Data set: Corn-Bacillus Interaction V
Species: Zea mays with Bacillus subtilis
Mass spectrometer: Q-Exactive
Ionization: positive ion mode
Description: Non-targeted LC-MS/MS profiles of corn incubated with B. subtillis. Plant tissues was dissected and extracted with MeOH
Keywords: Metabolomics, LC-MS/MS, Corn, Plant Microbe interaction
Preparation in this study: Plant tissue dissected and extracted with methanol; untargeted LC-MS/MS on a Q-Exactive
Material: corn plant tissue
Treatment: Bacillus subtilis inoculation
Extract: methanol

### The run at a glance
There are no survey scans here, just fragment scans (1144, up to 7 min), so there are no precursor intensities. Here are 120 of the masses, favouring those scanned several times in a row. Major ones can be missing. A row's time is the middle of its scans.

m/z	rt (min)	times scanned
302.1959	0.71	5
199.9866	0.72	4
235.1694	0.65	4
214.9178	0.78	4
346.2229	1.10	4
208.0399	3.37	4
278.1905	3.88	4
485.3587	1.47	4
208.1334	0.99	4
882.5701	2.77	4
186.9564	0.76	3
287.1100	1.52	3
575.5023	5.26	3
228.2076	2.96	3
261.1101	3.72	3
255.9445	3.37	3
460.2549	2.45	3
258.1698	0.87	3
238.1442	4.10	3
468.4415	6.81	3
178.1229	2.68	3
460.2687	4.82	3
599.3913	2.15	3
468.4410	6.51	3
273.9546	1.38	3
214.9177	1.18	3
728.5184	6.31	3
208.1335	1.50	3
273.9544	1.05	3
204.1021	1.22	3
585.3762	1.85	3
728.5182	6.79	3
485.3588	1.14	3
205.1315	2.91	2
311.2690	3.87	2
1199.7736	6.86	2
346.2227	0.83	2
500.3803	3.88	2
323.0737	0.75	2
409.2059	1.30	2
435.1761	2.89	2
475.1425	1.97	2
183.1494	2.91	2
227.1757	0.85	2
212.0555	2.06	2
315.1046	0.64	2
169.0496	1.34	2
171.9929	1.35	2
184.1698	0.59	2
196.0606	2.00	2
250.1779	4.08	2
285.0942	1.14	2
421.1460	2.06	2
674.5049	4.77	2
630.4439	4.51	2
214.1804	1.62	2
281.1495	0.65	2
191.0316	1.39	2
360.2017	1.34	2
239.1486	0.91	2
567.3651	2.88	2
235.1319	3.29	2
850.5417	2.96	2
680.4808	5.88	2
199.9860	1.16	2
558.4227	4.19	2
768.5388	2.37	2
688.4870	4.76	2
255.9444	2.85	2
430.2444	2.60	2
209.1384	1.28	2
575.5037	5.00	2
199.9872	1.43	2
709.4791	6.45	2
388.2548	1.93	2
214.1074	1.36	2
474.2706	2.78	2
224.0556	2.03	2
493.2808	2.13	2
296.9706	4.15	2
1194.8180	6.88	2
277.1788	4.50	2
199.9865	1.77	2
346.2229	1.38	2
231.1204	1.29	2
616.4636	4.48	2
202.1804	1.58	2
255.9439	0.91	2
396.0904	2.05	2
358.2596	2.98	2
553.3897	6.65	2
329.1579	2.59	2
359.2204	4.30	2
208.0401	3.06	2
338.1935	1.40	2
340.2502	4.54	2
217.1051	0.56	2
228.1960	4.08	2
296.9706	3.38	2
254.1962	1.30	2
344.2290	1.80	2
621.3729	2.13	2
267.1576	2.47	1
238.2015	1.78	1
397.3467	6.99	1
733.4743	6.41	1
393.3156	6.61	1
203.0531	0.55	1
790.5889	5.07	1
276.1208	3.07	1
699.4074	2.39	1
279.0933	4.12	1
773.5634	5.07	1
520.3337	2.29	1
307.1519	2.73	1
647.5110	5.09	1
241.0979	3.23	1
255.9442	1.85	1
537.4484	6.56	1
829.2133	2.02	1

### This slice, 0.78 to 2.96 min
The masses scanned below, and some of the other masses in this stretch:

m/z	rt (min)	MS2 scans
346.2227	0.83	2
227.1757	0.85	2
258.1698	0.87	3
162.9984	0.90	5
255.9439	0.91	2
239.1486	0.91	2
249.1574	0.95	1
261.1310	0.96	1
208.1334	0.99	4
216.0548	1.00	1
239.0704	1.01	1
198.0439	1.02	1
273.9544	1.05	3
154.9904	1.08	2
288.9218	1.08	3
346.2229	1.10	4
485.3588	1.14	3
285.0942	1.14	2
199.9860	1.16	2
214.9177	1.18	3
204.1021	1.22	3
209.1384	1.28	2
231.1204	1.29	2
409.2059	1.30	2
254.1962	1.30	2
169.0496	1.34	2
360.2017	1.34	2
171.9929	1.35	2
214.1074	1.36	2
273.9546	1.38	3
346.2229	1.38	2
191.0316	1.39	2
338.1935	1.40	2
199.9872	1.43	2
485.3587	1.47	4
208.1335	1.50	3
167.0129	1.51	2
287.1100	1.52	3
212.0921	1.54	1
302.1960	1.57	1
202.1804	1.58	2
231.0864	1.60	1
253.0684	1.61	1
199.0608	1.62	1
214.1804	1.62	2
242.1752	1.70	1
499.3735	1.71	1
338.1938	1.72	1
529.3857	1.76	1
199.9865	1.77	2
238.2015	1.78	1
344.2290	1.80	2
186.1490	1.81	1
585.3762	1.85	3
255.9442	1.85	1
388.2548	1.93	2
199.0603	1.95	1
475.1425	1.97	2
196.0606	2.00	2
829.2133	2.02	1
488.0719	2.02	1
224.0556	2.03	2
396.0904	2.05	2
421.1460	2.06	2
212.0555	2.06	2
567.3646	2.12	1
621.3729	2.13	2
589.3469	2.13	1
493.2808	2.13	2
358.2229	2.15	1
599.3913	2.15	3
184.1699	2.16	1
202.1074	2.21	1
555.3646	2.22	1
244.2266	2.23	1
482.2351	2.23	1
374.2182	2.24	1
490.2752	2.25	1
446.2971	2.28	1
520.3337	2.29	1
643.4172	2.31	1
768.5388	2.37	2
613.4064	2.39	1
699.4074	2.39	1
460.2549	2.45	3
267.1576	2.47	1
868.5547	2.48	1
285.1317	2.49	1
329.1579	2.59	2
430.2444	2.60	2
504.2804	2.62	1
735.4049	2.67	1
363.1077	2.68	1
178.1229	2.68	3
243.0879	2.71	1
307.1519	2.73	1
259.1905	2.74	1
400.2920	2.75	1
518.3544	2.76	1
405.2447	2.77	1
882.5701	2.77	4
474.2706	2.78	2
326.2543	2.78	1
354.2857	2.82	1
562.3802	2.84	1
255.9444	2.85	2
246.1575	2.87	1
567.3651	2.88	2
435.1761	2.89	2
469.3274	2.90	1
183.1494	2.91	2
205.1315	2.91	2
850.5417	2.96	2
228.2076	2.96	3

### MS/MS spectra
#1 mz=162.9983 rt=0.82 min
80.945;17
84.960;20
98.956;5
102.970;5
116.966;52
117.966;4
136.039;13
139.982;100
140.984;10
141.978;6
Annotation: Reads as inorganic or metal-containing ion. Estimated probability 0.80.

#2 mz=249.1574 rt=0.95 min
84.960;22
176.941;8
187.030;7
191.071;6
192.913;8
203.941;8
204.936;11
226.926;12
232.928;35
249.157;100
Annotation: Ion formula C12H22N2NaO2+; adduct and structure open. A better scan would help confirm this.

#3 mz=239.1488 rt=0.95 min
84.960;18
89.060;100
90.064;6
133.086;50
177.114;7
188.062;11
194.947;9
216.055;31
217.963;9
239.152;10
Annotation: [M+H]+ of C10H22O6; best candidate, uncertain: pentaethylene glycol, OCCOCCOCCOCCOCCO. A better scan would help confirm this. Estimated probability 0.60.
Fragment ions: 89.060: C4H9O2+ | 133.086: C6H13O3+
Chance of each structure for C10H22O6 [M+H]+: pentaethylene glycol, OCCOCCOCCOCCOCCO, p=60% | not listed, p=40%

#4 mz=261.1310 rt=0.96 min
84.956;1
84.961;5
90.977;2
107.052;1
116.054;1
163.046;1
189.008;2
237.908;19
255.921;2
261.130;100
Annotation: Elutes with scan 3, and together they fit one molecule, C10H22O6, as [M+H]+ there and [M+Na]+ here. From this scan alone: Reads as inorganic or metal-containing ion. Estimated probability 0.80.

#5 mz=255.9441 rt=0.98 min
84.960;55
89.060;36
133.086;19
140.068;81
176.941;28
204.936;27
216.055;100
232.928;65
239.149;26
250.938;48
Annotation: Reads as inorganic or metal-containing ion. A better scan would help confirm this. Estimated probability 0.78.

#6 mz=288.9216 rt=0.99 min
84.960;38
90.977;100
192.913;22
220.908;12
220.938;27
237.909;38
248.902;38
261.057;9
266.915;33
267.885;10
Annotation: Reads as inorganic or metal-containing ion. Estimated probability 0.80.

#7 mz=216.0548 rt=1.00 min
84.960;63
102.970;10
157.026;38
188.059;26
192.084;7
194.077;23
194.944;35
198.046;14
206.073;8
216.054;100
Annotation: Probably not a sample metabolite as such: calcium adduct ion, CaC8H13N2ONa+. Estimated probability 0.62.

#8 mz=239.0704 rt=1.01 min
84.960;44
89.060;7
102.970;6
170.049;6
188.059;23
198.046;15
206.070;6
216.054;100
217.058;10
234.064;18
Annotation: Probably not a sample metabolite as such: calcium adduct ion, CaC9H15N2O3+. Estimated probability 0.63.

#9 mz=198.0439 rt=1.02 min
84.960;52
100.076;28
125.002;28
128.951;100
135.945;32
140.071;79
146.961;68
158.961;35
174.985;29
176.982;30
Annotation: Formula: undetermined. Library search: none.

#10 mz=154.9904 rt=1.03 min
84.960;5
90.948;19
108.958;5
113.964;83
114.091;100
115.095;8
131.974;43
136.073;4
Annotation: Probably not a sample metabolite as such: iron adduct ion, FeC4H7N2O+. Estimated probability 0.96.

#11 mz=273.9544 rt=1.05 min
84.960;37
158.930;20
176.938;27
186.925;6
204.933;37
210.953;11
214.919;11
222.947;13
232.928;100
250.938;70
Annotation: Reads as inorganic or metal-containing ion. Estimated probability 0.80.

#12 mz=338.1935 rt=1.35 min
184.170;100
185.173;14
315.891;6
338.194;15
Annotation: Tentative composition C16H29NNaO5+. Another ion of the same compound would help confirm this. Estimated probability 0.78.
Fragment ions: 184.170: C11H22NO+ | 338.194: precursor

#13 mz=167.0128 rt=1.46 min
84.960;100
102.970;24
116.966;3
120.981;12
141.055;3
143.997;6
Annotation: Reads as inorganic or metal-containing ion. Estimated probability 0.80.

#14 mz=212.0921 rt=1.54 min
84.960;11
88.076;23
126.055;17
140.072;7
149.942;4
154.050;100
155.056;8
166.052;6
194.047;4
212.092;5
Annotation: Tentative composition C10H14NO4+. Another ion of the same compound would help confirm this. Estimated probability 0.61.
Fragment ions: 88.076: C4H10NO+ | 126.055: C6H8NO2+ | 154.050: C7H8NO3+ | 212.092: precursor

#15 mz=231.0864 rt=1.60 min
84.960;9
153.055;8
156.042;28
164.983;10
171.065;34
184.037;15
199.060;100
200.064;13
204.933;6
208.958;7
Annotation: Likely formula C10H14O6 ([M+H]+, ion C10H15O6+). Estimated probability 0.77.
Fragment ions: 153.055: C8H9O3+ | 156.042: C7H8O4+• | 171.065: C8H11O4+ | 184.037: C8H8O5+• | 199.060: C9H11O5+

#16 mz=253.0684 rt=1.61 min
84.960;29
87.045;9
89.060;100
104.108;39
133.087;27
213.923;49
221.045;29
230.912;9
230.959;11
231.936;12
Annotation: Appears at about the same time as scan 15, and together they fit one molecule, C10H14O6, as [M+H]+ there and [M+Na]+ here. So this ion is probably C10H14NaO6+.

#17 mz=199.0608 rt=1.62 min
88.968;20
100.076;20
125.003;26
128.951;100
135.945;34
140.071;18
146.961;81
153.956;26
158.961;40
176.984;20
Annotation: Likely formula C9H10O5 ([M+H]+, ion C9H11O5+). Some main peaks are unassigned, so the spectrum may be mixed.

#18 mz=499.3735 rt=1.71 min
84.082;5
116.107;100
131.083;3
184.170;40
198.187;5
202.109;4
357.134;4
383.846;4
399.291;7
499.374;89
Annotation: Tentative composition C27H51N2O6+. Estimated probability 0.78.
Fragment ions: 84.082: C5H10N+ | 116.107: C6H14NO+ | 184.170: C11H22NO+ | 399.291: C26H39O3+ | 499.374: precursor
Chance of each structure for C27H50N2O6 [M+H]+: CCCON1C(C(C)C)CC(OC(=O)CC(=O)OC2CC(C(C)C)N(OC)C(C)(C)C2)CC1(C)C, p=12% | CCCON1C(C)(C)CC(OC(=O)CC(=O)OC2CC(C)(C)N(OCCC)C(C)(C)C2)CC1(C)C, p=8% | CC1(C)CC(OC(=O)CCCC(=O)OC2CC(C)(C)N(CCO)C(C)(C)C2)CC(C)(C)N1CCO (in silico), p=3% | not listed, p=77%

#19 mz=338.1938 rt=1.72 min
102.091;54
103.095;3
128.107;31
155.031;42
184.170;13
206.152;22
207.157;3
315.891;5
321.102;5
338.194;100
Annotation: Tentative composition C16H29NNaO5+. Estimated probability 0.64.
Fragment ions: 102.091: C5H12NO+ | 128.107: C7H14NO+ | 155.031: C5H8NaO4+ | 184.170: C11H22NO+ | 206.152: C11H21NNaO+ | 338.194: precursor
Chance of each structure for C16H29NO5 [M+Na]+: COC(=O)CCC(=O)OC1CC(C)(C)N(CCO)C(C)(C)C1 (in silico), p=12% | not listed, p=88%

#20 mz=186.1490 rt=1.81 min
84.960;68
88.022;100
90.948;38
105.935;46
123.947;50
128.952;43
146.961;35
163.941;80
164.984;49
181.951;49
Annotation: Ion formula C10H20NO2+; adduct and structure open. Some main peaks are unassigned, so the spectrum may be mixed.

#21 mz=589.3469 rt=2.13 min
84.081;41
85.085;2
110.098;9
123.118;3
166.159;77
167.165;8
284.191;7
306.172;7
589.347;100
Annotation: Likely formula C30H50N2O8 ([M+Na]+, ion C30H50N2NaO8+). Another ion of the same compound would help confirm this. Estimated probability 0.83.
Fragment ions: 84.081: C5H10N+ | 166.159: C11H20N+ | 589.347: precursor

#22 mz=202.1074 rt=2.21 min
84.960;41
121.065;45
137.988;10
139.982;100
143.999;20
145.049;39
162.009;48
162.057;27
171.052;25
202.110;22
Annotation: Tentative composition C9H16NO4+. Some main peaks are unassigned, so the spectrum may be mixed.

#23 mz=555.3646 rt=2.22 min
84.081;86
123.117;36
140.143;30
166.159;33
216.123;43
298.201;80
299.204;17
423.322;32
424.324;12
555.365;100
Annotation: Likely formula C29H50N2O8 ([M+H]+, ion C29H51N2O8+). Estimated probability 0.87.
Fragment ions: 84.081: C5H10N+ | 123.117: C9H15+ | 140.143: C9H18N+ | 166.159: C11H20N+ | 216.123: C10H18NO4+ | 298.201: C16H28NO4+ | 423.322: C24H43N2O4+ | 555.365: precursor

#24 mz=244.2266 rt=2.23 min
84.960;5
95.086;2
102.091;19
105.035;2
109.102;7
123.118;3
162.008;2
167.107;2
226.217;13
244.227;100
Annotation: Ion formula C14H30NO2+; adduct and structure open. Estimated probability 0.96.
Fragment ions: 95.086: C7H11+ | 102.091: C5H12NO+ | 226.217: C14H28NO+ | 244.227: precursor

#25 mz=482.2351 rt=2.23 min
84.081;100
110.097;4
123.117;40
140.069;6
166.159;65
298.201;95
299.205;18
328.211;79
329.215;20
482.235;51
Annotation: Likely formula C22H37NO9 ([M+Na]+, ion C22H37NNaO9+). Another ion of the same compound would help confirm this. Estimated probability 0.80.
Fragment ions: 84.081: C5H10N+ | 110.097: C7H12N+ | 123.117: C9H15+ | 140.069: C5H11NNaO2+ | 166.159: C11H20N+ | 298.201: C16H28NO4+ | 328.211: C17H30NO5+ | 482.235: precursor

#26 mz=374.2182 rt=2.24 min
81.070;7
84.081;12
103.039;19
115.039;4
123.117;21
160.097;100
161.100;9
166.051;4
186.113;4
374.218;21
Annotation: Tentative formulas, best first: C18H32NO7+, score 0.88. Assuming C18H32NO7+: fragment formulas: 186.113 C9H16NO3+, 166.051 C8H8NO3+, 160.097 C7H14NO3+, 123.117 C9H15+, 103.039 C4H7O3+, 81.070 C6H9+. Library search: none.

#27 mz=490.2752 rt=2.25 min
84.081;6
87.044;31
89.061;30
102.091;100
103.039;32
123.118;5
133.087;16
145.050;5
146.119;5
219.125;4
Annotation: By mass alone: 103.039 C4H7O3+, 102.091 C5H12NO+, 89.061 C4H9O2+, 87.044 C4H7O2+, 84.081 C5H10N+. Often a marker: 89.061 (polyethylene glycol unit); isomers are possible. Formula: undetermined. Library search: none.

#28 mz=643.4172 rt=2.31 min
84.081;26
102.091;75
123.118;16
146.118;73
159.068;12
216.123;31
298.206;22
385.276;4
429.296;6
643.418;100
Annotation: Tentative composition C33H59N2O10+. Estimated probability 0.59.
Fragment ions: 84.081: C5H10N+ | 102.091: C5H12NO+ | 146.118: C7H16NO2+ | 159.068: C10H9NO+• | 216.123: C10H18NO4+ | 429.296: C22H41N2O6+ | 643.418: precursor

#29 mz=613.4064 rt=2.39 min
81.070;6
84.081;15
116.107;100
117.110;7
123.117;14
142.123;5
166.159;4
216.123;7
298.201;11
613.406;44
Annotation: Likely formula C32H56N2O9 ([M+H]+, ion C32H57N2O9+). Estimated probability 0.78.
Fragment ions: 81.070: C6H9+ | 84.081: C5H10N+ | 116.107: C6H14NO+ | 123.117: C9H15+ | 142.123: C8H16NO+ | 216.123: C10H18NO4+ | 298.201: C16H28NO4+ | 613.406: precursor

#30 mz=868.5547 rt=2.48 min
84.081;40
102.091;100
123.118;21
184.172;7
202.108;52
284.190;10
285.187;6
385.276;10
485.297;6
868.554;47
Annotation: By mass alone: 102.091 C5H12NO+, 84.081 C5H10N+. Often a marker: 84.081 (lysine or pipecolate immonium); isomers are possible. Formula: undetermined. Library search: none.

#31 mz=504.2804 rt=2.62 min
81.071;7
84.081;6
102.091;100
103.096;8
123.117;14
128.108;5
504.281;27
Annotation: By mass alone: 123.117 C9H15+, 84.081 C5H10N+, 81.071 C6H9+. Formula: undetermined. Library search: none.

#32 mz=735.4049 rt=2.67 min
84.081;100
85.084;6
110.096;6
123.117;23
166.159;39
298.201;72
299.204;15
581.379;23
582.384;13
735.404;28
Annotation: By mass alone: 166.159 C11H20N+, 123.117 C9H15+, 110.096 C7H12N+, 84.081 C5H10N+. Often a marker: 84.081 (lysine or pipecolate immonium); isomers are possible. Formula: undetermined. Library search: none.

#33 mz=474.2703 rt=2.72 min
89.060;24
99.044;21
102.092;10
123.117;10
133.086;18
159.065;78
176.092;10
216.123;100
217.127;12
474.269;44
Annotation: Tentative composition C23H40NO9+. A better scan would help confirm this. Estimated probability 0.73.
Fragment ions: 89.060: C4H9O2+ | 99.044: C5H7O2+ | 102.092: C5H12NO+ | 123.117: C9H15+ | 133.086: C6H13O3+ | 159.065: C7H11O4+ | 176.092: C7H14NO4+ | 216.123: C10H18NO4+ | 474.269: precursor
Chance of each structure for C23H39NO9 [M+H]+: COC(=O)CCC(=O)OCCOCCN1C(C)(C)CC(OC(=O)CCC(=O)OC)CC1(C)C (in silico), p=14% | not listed, p=86%

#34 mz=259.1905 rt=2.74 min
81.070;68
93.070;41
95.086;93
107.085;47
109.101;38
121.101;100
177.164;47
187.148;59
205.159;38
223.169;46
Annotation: Likely formula C14H26O4 ([M+H]+, ion C14H27O4+). Estimated probability 0.87.
Fragment ions: 81.070: C6H9+ | 93.070: C7H9+ | 95.086: C7H11+ | 107.085: C8H11+ | 109.101: C8H13+ | 121.101: C9H13+ | 177.164: C13H21+ | 187.148: C14H19+ | 205.159: C14H21O+ | 223.169: C14H23O2+

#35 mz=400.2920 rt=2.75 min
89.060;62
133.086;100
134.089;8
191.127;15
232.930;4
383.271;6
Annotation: Likely formula C18H38O8 ([M+NH4]+, ion C18H42NO8+). Estimated probability 0.97. Class: Organooxygen compounds.
Fragment ions: 89.060: C4H9O2+ | 133.086: C6H13O3+ | 191.127: C9H19O4+
Chance of each structure for C18H38O8 [M+NH4]+: CC(O)COC(C)COC(C)COC(C)COCCOCCOCCO (in silico), p=7% | CC(CO)OCC(C)OCC(C)OCC(C)OCCOCCOCCO (in silico), p=6% | not listed, p=87%

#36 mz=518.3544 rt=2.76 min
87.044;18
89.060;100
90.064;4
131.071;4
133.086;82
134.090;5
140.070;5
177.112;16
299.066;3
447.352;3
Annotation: Likely formula C23H48O11 ([M+NH4]+, ion C23H52NO11+). Estimated probability 0.95.
Fragment ions: 87.044: C4H7O2+ | 89.060: C4H9O2+ | 133.086: C6H13O3+ | 177.112: C8H17O4+

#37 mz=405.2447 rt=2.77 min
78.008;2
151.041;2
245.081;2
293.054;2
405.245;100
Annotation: Likely formula C21H34F2O5 ([M+H]+, ion C21H35F2O5+). A better scan would help confirm this. Estimated probability 0.83.
Fragment ions: 151.041: C5H8FO4+ | 245.081: C11H14FO5+ | 405.245: precursor
Chance of each structure for C21H34F2O5 [M+H]+: cobiprostone, CCC(C)CC(F)(F)C1(O)CCC2C(CC(=O)C2CCCCCCC(=O)O)O1, p=39% | CCCCC(F)(F)C1(O)CC(C)C2C(CC(=O)C2CCCCCCC(=O)O)O1, p=5% | not listed, p=56%

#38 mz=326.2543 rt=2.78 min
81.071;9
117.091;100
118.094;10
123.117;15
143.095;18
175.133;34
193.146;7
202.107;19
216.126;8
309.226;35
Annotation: Likely formula C15H32O6 ([M+NH4]+, ion C15H36NO6+). Estimated probability 0.98.
Fragment ions: 81.071: C6H9+ | 117.091: C6H13O2+ | 123.117: C9H15+ | 175.133: C9H19O3+ | 309.226: C15H33O6+
Chance of each structure for C15H32O6 [M+NH4]+: OCCCOCCCOCCCOCCCOCCCO, p=10% | PPG (5), CC(O)COC(C)COC(C)COC(C)COC(C)CO, p=6% | not listed, p=84%

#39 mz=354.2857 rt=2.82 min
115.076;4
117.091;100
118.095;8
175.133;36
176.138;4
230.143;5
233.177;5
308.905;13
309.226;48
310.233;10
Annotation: Likely formula C17H36O6 ([M+NH4]+, ion C17H40NO6+). Estimated probability 0.95.
Fragment ions: 115.076: C6H11O2+ | 117.091: C6H13O2+ | 175.133: C9H19O3+ | 309.226: C15H33O6+
Chance of each structure for C17H36O6 [M+NH4]+: CCOCC(C)OCC(C)OCC(C)OCC(C)OCC(C)O, p=43% | CCOC(C)COC(C)COC(C)COC(C)COC(C)CO, p=11% | CCOCCCOCCCOCCCOCCCOCCCO (in silico), p=3% | not listed, p=43%

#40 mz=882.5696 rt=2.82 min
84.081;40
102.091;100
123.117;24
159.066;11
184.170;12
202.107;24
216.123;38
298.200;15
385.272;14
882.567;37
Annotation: By mass alone: 123.117 C9H15+, 102.091 C5H12NO+, 84.081 C5H10N+. Often a marker: 84.081 (lysine or pipecolate immonium); isomers are possible. Formula: undetermined. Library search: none.

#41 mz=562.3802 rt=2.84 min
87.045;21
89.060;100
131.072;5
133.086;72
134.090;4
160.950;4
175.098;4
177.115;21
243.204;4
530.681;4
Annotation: Ion formula C25H56NO12+; adduct and structure open. Estimated probability 0.99. Class: Organooxygen compounds.
Fragment ions: 87.045: C4H7O2+ | 89.060: C4H9O2+ | 133.086: C6H13O3+ | 177.115: C11H15NO+•

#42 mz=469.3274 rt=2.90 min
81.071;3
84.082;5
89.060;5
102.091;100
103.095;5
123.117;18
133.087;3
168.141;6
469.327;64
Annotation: Tentative composition C25H45N2O6+. Estimated probability 0.52.
Fragment ions: 84.082: C5H10N+ | 102.091: C5H12NO+ | 123.117: C9H15+ | 469.327: precursor

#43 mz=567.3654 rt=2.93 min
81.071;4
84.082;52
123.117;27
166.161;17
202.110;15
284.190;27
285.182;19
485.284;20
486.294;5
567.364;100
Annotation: By mass alone: 123.117 C9H15+, 84.082 C5H10N+, 81.071 C6H9+. Often a marker: 84.082 (lysine or pipecolate immonium); isomers are possible. Formula: undetermined. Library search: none.

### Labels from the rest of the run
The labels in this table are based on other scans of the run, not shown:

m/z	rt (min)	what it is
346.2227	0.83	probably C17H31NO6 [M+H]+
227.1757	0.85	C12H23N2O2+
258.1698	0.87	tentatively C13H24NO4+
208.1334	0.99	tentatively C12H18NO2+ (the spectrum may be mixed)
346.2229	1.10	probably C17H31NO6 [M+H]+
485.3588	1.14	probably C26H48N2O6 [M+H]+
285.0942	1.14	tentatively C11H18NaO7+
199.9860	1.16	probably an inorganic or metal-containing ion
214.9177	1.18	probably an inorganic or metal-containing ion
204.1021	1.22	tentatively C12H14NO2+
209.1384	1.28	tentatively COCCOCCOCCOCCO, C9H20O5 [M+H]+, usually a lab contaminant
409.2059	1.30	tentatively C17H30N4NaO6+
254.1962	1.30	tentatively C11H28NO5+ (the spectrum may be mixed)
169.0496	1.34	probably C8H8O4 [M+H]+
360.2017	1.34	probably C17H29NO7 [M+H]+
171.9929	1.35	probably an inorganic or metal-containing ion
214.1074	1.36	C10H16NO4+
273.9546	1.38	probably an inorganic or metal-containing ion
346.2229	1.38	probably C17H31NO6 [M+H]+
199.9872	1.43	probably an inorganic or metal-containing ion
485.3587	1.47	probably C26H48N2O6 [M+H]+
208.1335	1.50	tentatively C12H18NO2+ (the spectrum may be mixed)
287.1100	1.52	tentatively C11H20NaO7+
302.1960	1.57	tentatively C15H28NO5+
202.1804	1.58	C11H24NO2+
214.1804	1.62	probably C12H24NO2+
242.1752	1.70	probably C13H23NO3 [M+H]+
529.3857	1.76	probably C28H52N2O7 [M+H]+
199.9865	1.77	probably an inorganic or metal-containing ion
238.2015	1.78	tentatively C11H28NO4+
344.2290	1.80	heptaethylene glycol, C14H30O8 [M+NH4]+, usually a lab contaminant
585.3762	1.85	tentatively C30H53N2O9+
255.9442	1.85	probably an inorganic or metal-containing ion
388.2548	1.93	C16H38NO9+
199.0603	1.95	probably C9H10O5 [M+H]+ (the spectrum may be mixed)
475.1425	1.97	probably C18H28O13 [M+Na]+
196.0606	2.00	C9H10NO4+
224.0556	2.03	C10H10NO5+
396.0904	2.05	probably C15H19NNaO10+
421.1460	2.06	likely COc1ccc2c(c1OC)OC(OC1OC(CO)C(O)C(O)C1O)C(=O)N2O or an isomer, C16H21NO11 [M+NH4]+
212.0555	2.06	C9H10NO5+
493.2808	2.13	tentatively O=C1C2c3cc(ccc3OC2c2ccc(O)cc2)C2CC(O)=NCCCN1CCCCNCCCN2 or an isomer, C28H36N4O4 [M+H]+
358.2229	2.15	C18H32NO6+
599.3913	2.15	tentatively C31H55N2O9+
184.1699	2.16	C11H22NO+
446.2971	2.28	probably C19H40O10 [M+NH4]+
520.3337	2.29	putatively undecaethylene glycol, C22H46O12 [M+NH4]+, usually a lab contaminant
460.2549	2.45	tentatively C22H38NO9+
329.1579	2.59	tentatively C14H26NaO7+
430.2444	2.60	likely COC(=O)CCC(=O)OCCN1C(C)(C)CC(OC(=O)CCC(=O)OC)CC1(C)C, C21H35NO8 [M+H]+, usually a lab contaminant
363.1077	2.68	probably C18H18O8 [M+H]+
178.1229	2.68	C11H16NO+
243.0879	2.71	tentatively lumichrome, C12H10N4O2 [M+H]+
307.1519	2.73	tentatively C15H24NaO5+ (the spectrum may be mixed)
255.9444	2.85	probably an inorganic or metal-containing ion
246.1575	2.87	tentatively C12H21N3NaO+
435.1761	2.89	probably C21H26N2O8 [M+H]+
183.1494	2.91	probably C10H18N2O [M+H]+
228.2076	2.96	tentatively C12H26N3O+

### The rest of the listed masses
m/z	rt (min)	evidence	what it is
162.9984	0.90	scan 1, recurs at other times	probably an inorganic or metal-containing ion (perhaps background, or a peak's tail)
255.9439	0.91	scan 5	probably an inorganic or metal-containing ion
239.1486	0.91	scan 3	tentatively pentaethylene glycol, C10H22O6 [M+H]+, usually a lab contaminant
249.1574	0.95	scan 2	probably C12H22N2NaO2+
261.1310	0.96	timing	probably [M+Na]+ of the molecule that gives 239.1486 (tentatively pentaethylene glycol), usually a lab contaminant
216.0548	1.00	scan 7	probably a calcium adduct ion
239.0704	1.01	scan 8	probably a calcium adduct ion
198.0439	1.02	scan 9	unknown
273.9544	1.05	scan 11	probably an inorganic or metal-containing ion
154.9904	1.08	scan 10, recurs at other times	probably an iron adduct ion (perhaps background, or a peak's tail)
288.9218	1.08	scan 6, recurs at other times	probably an inorganic or metal-containing ion (perhaps background, or a peak's tail)
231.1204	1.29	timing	probably [M+Na]+ of the molecule that gives 209.1384 (tentatively COCCOCCOCCOCCO), usually a lab contaminant
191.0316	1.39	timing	probably [M+Na]+ of the molecule that gives 169.0496 (C8H8O4)
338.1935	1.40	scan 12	tentatively C16H29NNaO5+
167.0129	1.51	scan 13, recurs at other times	probably an inorganic or metal-containing ion (perhaps background, or a peak's tail)
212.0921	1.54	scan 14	tentatively C10H14NO4+
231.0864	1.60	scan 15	probably C10H14O6 [M+H]+
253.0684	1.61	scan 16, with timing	probably [M+Na]+ of the molecule that gives 231.0864 (C10H14O6)
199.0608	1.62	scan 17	probably C9H10O5 [M+H]+ (the spectrum may be mixed)
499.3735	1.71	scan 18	tentatively C27H51N2O6+
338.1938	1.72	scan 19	tentatively C16H29NNaO5+
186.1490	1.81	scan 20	probably C10H20NO2+ (the spectrum may be mixed)
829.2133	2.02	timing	probably [2M+Na]+ of the molecule that gives 421.1460 (C16H21NO11)
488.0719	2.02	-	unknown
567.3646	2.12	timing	probably [M+H]+ of the molecule that gives 589.3469 (C30H50N2O8)
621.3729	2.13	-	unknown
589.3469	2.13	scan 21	probably C30H50N2O8 [M+Na]+
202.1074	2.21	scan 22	tentatively C9H16NO4+ (the spectrum may be mixed)
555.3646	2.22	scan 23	probably C29H50N2O8 [M+H]+
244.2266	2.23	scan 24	C14H30NO2+
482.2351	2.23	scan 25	probably C22H37NO9 [M+Na]+
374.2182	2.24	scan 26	unknown
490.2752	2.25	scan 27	unknown
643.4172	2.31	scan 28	tentatively C33H59N2O10+
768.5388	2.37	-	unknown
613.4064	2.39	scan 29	probably C32H56N2O9 [M+H]+
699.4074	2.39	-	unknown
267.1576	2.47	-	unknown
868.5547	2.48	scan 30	unknown
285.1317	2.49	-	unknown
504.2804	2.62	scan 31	unknown
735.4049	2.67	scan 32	unknown
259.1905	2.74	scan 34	probably C14H26O4 [M+H]+
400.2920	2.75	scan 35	probably C18H38O8 [M+NH4]+
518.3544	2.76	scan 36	probably C23H48O11 [M+NH4]+
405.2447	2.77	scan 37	probably C21H34F2O5 [M+H]+
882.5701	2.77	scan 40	unknown
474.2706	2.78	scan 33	tentatively C23H40NO9+
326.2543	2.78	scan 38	probably C15H32O6 [M+NH4]+
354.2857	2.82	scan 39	probably C17H36O6 [M+NH4]+
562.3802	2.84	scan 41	C25H56NO12+
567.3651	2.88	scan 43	unknown
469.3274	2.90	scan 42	tentatively C25H45N2O6+
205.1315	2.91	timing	probably [M+Na]+ of the molecule that gives 183.1494 (C10H18N2O)
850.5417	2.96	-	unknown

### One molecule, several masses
- At 0.91 min, 2 masses probably come from one molecule, tentatively pentaethylene glycol (C10H22O6), usually a lab contaminant: 239.1486 [M+H]+ and 261.1310 [M+Na]+.
- At 1.28 min, 2 masses probably come from one molecule, tentatively COCCOCCOCCOCCO (C9H20O5), usually a lab contaminant: 209.1384 [M+H]+ and 231.1204 [M+Na]+.
- At 1.34 min, 2 masses probably come from one molecule, C8H8O4: 169.0496 [M+H]+ and 191.0316 [M+Na]+.
- At 1.60 min, 2 masses probably come from one molecule, C10H14O6: 231.0864 [M+H]+ and 253.0684 [M+Na]+.
- At 2.06 min, 2 masses probably come from one molecule, likely COc1ccc2c(c1OC)OC(OC1OC(CO)C(O)C(O)C1O)C(=O)N2O or an isomer (C16H21NO11): 421.1460 [M+NH4]+ and 829.2133 [2M+Na]+.
- At 2.13 min, 2 masses probably come from one molecule, C30H50N2O8: 589.3469 [M+Na]+ and 567.3646 [M+H]+.
- At 2.91 min, 2 masses probably come from one molecule, C10H18N2O: 183.1494 [M+H]+ and 205.1315 [M+Na]+.